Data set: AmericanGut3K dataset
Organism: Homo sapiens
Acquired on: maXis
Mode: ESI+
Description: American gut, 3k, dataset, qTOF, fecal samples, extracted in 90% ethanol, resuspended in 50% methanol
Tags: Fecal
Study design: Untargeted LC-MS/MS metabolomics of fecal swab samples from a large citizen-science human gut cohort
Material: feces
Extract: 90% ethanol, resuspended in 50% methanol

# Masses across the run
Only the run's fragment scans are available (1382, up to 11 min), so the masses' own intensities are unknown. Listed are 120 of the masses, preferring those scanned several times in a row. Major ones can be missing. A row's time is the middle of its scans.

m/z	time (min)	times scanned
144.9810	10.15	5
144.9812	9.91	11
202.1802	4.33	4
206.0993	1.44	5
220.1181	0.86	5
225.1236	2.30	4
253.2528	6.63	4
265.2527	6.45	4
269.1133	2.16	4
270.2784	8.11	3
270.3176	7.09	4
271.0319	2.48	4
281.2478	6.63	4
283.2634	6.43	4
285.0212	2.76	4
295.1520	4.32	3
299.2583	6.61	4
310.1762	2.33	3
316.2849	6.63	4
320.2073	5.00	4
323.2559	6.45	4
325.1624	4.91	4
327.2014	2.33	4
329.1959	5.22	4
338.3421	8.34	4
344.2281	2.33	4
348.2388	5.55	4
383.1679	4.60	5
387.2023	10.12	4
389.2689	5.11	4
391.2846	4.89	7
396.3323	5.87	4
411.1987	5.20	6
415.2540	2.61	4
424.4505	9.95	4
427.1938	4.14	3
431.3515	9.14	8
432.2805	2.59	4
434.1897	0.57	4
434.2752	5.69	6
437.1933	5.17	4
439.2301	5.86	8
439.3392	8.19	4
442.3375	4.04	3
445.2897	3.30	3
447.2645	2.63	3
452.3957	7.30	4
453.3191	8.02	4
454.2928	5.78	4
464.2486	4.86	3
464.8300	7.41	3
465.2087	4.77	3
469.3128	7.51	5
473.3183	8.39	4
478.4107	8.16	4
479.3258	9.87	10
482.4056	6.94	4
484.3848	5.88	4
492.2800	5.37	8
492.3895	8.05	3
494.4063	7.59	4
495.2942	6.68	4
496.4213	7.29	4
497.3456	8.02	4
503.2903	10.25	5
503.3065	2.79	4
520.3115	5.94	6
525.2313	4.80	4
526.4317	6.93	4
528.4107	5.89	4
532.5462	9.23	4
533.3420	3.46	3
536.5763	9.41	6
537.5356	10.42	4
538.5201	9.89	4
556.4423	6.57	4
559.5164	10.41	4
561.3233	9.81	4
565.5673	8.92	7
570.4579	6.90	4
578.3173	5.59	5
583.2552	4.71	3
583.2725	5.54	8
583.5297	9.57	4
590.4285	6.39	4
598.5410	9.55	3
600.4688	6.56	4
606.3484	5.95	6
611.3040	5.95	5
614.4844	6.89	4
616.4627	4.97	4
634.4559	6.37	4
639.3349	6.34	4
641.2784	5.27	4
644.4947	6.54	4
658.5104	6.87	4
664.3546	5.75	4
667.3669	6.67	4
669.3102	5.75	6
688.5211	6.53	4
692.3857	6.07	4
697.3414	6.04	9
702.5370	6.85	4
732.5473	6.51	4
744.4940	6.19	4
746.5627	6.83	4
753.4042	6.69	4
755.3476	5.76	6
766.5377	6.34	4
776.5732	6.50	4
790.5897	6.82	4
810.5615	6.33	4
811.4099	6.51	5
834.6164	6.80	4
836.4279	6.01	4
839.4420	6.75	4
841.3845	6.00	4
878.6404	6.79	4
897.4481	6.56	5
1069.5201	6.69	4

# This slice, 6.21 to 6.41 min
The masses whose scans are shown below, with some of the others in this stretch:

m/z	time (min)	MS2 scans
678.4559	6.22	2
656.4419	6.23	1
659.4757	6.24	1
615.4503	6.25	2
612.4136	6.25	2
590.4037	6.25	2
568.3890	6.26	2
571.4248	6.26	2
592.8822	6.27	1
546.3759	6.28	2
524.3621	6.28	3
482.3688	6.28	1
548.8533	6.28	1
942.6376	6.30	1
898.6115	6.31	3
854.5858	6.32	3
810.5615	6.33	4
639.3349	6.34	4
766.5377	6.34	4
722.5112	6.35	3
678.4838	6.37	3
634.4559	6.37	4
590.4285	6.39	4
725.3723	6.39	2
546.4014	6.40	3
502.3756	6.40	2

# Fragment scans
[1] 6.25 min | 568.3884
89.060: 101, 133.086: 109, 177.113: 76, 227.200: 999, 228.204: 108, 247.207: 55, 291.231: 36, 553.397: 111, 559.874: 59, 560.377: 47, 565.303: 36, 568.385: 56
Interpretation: Small ions: 133.086 C6H13O3+, 89.060 C4H9O2+.

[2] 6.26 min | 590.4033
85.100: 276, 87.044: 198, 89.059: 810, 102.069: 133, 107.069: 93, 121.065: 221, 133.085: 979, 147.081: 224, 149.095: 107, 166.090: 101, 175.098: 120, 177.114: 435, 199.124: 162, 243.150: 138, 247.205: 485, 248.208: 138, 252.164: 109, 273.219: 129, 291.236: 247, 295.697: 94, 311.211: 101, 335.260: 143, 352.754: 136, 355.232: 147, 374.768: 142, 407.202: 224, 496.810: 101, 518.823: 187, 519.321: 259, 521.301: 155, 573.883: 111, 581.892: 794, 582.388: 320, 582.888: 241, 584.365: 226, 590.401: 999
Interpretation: Small ions: 89.059 C4H9O2+, 87.044 C4H7O2+, 85.100 C6H13+. Commonly read as 89.059 (polyethylene glycol unit), though other structures fit.

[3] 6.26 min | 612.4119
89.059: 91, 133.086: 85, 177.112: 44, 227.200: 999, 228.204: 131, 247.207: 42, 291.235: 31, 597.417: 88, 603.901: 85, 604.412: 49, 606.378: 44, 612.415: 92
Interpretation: Small ions: 133.086 C6H13O3+, 89.059 C4H9O2+.

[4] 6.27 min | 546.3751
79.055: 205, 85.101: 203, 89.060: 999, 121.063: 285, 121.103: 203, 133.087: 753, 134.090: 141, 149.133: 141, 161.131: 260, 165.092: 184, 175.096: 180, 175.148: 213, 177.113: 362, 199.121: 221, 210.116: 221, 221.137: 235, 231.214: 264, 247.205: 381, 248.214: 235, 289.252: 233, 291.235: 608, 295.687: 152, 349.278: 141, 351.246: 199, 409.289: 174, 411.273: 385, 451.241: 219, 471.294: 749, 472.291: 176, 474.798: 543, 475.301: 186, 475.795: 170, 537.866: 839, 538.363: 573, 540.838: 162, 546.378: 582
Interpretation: Small ions: 161.131 C12H17+, 149.133 C11H17+, 133.087 C6H13O3+, 89.060 C4H9O2+, 85.101 C6H13+. Commonly read as 133.087 (polyethylene glycol unit), 89.060 (polyethylene glycol unit), though other structures fit.

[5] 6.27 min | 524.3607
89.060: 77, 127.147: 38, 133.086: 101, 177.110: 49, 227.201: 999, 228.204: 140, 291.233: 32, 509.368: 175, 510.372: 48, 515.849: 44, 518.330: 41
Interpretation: Ion formula probably C29H50NO7+. The call may need more than this one scan. Estimated probability 0.63.
Peaks: m/z 227.201 C14H27O2+

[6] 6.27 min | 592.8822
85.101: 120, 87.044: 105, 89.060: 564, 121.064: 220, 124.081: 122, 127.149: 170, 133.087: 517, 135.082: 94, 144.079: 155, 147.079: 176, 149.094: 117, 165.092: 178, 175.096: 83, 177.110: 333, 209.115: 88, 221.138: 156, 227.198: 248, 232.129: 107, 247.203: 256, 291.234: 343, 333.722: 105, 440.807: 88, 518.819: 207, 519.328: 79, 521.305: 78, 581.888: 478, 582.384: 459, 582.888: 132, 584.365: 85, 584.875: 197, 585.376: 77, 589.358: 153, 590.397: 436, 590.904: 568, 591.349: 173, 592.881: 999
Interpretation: Small ions: 127.149 C9H19+, 89.060 C4H9O2+, 87.044 C4H7O2+, 85.101 C6H13+. Commonly read as 89.060 (polyethylene glycol unit), though other structures fit.

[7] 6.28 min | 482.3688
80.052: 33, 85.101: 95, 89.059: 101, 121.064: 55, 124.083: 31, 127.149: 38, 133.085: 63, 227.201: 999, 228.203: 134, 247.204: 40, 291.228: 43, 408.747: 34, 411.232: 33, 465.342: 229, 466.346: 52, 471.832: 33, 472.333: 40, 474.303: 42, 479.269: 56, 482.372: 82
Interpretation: [M+NH4]+ of C24H48O8; probably CCCCCCCCCCCC(=O)OCCOCCOCCOCCOCCOCCO or a near isomer. Estimated probability 0.74. Class: Fatty Acyls.
Peaks: m/z 482.372 precursor; m/z 465.342 C24H49O8+ (NH3 lost); m/z 227.201 C14H27O2+; m/z 121.064 C8H9O+; m/z 89.059 C4H9O2+; m/z 85.101 C6H13+

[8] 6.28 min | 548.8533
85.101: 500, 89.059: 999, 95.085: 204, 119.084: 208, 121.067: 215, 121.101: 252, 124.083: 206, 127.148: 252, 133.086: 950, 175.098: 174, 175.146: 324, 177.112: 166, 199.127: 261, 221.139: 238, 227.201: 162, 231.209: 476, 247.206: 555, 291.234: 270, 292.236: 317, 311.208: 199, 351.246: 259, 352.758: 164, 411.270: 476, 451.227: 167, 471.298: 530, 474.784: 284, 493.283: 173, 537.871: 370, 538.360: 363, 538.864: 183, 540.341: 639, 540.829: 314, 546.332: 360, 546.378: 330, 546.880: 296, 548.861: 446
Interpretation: Small ions: 127.148 C9H19+, 121.101 C9H13+, 95.085 C7H11+, 89.059 C4H9O2+, 85.101 C6H13+. Commonly read as 89.059 (polyethylene glycol unit), though other structures fit.

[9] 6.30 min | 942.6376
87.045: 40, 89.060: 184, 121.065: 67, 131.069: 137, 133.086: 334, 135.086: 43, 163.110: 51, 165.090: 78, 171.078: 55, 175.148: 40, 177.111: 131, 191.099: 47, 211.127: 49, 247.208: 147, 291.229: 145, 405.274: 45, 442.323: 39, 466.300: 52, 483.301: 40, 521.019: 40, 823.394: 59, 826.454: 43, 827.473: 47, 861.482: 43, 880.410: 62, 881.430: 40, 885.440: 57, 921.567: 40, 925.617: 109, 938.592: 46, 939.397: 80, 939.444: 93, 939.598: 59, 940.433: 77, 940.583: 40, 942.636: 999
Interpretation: Small ions: 133.086 C6H13O3+, 121.065 C8H9O+, 89.060 C4H9O2+. Commonly read as 133.086 (polyethylene glycol unit), 89.060 (polyethylene glycol unit), though other structures fit.

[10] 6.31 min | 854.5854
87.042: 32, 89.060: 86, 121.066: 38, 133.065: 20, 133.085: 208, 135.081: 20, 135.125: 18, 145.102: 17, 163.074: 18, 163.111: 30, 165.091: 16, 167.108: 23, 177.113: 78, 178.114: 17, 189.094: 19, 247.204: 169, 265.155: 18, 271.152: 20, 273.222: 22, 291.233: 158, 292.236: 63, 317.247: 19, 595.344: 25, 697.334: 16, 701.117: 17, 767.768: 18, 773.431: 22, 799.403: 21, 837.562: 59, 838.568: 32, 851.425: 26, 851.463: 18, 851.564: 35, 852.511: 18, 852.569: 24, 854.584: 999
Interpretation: Ion formula probably C43H84NO15+. This scan alone may not settle the call.

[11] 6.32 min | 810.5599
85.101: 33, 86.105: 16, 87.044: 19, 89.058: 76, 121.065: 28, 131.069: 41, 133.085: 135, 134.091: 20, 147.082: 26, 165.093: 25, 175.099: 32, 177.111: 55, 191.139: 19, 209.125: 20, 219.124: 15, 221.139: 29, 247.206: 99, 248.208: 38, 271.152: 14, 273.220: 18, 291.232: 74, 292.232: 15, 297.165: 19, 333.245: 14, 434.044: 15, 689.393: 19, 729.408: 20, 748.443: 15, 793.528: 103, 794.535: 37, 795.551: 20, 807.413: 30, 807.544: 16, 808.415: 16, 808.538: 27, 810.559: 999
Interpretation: Ion formula probably C41H80NO14+. Estimated probability 0.75.
Peaks: m/z 810.559 precursor; m/z 793.528 C41H77O14+ (NH3 lost); m/z 333.245 C24H31N+•; m/z 297.165 C23H21+; m/z 291.232 C19H31O2+; m/z 273.220 C19H29O+; m/z 271.152 C14H23O5+; m/z 247.206 C17H27O+; m/z 221.139 C10H21O5+; m/z 219.124 C13H17NO2+•; m/z 177.111 C8H17O4+; m/z 175.099 C11H13NO+•; m/z 133.085 C6H13O3+; m/z 131.069 C6H11O3+; m/z 121.065 C8H9O+; m/z 89.058 C4H9O2+; m/z 87.044 C4H7O2+; m/z 85.101 C6H13+

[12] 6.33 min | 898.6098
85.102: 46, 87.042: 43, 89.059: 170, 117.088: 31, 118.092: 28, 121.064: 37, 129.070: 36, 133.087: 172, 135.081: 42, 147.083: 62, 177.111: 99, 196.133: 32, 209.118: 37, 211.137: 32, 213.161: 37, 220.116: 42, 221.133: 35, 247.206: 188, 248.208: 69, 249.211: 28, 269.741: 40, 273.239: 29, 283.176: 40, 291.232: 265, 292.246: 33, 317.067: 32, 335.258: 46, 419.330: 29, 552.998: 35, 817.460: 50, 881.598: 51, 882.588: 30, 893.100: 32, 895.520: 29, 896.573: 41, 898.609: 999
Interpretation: Ion formula probably C45H88NO16+. Estimated probability 0.75.
Peaks: m/z 898.609 precursor; m/z 419.330 C30H43O+; m/z 335.258 C21H35O3+; m/z 317.067 C16H13O7+; m/z 291.232 C19H31O2+; m/z 283.176 C12H27O7+; m/z 247.206 C17H27O+; m/z 221.133 C17H17+; m/z 220.116 C9H18NO5+; m/z 209.118 C12H17O3+; m/z 196.133 C11H18NO2+; m/z 177.111 C8H17O4+; m/z 135.081 C9H11O+; m/z 129.070 C10H9+; m/z 121.064 C8H9O+; m/z 89.059 C4H9O2+; m/z 85.102 C6H13+

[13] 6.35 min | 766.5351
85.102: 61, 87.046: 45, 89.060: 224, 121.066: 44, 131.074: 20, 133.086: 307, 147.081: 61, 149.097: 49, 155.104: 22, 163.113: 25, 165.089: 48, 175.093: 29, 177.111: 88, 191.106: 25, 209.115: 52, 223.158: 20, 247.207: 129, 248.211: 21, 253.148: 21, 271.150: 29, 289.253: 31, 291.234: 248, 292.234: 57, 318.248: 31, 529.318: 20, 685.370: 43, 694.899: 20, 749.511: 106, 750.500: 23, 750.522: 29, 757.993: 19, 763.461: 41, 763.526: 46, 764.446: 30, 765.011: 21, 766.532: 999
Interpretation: Ion formula probably C39H76NO13+. This scan alone may not settle the call.

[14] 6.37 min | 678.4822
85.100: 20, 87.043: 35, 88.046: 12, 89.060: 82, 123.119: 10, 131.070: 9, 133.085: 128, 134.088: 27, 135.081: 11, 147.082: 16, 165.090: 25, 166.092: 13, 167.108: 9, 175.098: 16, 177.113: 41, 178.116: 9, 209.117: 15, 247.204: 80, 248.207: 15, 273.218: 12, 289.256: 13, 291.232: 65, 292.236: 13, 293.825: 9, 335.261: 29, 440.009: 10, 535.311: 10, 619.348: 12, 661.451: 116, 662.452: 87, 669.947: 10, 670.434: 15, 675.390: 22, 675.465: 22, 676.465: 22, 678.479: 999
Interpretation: Ion formula probably C35H68NO11+. Estimated probability 0.68.
Peaks: m/z 678.479 precursor; m/z 661.451 C35H65O11+ (NH3 lost); m/z 535.311 C26H47O11+; m/z 335.261 C24H33N+•; m/z 291.232 C19H31O2+; m/z 247.204 C17H27O+; m/z 209.117 C12H17O3+; m/z 177.113 C11H15NO+•; m/z 175.098 C11H13NO+•; m/z 165.090 C10H13O2+; m/z 135.081 C9H11O+; m/z 133.085 C6H13O3+; m/z 131.070 C6H11O3+; m/z 89.060 C4H9O2+; m/z 87.043 C4H7O2+; m/z 85.100 C6H13+

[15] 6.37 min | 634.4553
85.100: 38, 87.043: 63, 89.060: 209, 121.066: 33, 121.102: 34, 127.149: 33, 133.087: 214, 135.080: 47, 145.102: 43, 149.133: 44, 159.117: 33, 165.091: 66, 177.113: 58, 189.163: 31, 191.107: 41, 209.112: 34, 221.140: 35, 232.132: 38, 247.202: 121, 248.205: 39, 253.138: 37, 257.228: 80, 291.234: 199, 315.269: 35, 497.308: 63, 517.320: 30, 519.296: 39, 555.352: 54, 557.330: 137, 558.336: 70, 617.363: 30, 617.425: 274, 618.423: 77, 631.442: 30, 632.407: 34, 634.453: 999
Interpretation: Ion formula probably C33H64NO10+.

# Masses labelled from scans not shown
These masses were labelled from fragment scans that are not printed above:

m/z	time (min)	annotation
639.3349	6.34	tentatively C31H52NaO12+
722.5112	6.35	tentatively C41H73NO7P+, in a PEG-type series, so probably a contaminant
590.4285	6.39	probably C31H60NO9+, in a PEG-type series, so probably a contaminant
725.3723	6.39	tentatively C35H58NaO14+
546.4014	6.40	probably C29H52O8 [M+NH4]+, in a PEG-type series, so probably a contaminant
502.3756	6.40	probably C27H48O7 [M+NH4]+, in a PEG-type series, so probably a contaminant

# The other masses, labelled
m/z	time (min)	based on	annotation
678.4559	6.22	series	probably an ethoxylated polymer, in a series with steps of C2H4O
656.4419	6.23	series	probably an ethoxylated polymer, in a series with steps of C2H4O
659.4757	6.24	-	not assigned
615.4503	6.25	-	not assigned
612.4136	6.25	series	probably an ethoxylated polymer, in a series with steps of C2H4O
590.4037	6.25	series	probably an ethoxylated polymer, in a series with steps of C2H4O
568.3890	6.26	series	probably an ethoxylated polymer, in a series with steps of C2H4O
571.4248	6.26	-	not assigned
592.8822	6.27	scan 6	not assigned
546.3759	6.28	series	probably an ethoxylated polymer, in a series with steps of C2H4O
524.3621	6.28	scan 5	tentatively C29H50NO7+, in a PEG-type series, so probably a contaminant
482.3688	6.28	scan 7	likely CCCCCCCCCCCC(=O)OCCOCCOCCOCCOCCOCCO or an isomer, C24H48O8 [M+NH4]+, usually a lab contaminant
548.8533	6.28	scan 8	not assigned
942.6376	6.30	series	probably an ethoxylated polymer, in a series with steps of C2H4O
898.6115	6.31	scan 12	tentatively C45H88NO16+, in a PEG-type series, so probably a contaminant
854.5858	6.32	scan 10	tentatively C43H84NO15+, in a PEG-type series, so probably a contaminant
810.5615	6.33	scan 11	tentatively C41H80NO14+, in a PEG-type series, so probably a contaminant
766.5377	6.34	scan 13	tentatively C39H76NO13+, in a PEG-type series, so probably a contaminant
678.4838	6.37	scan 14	tentatively C35H68NO11+, in a PEG-type series, so probably a contaminant
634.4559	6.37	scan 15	tentatively C33H64NO10+, in a PEG-type series, so probably a contaminant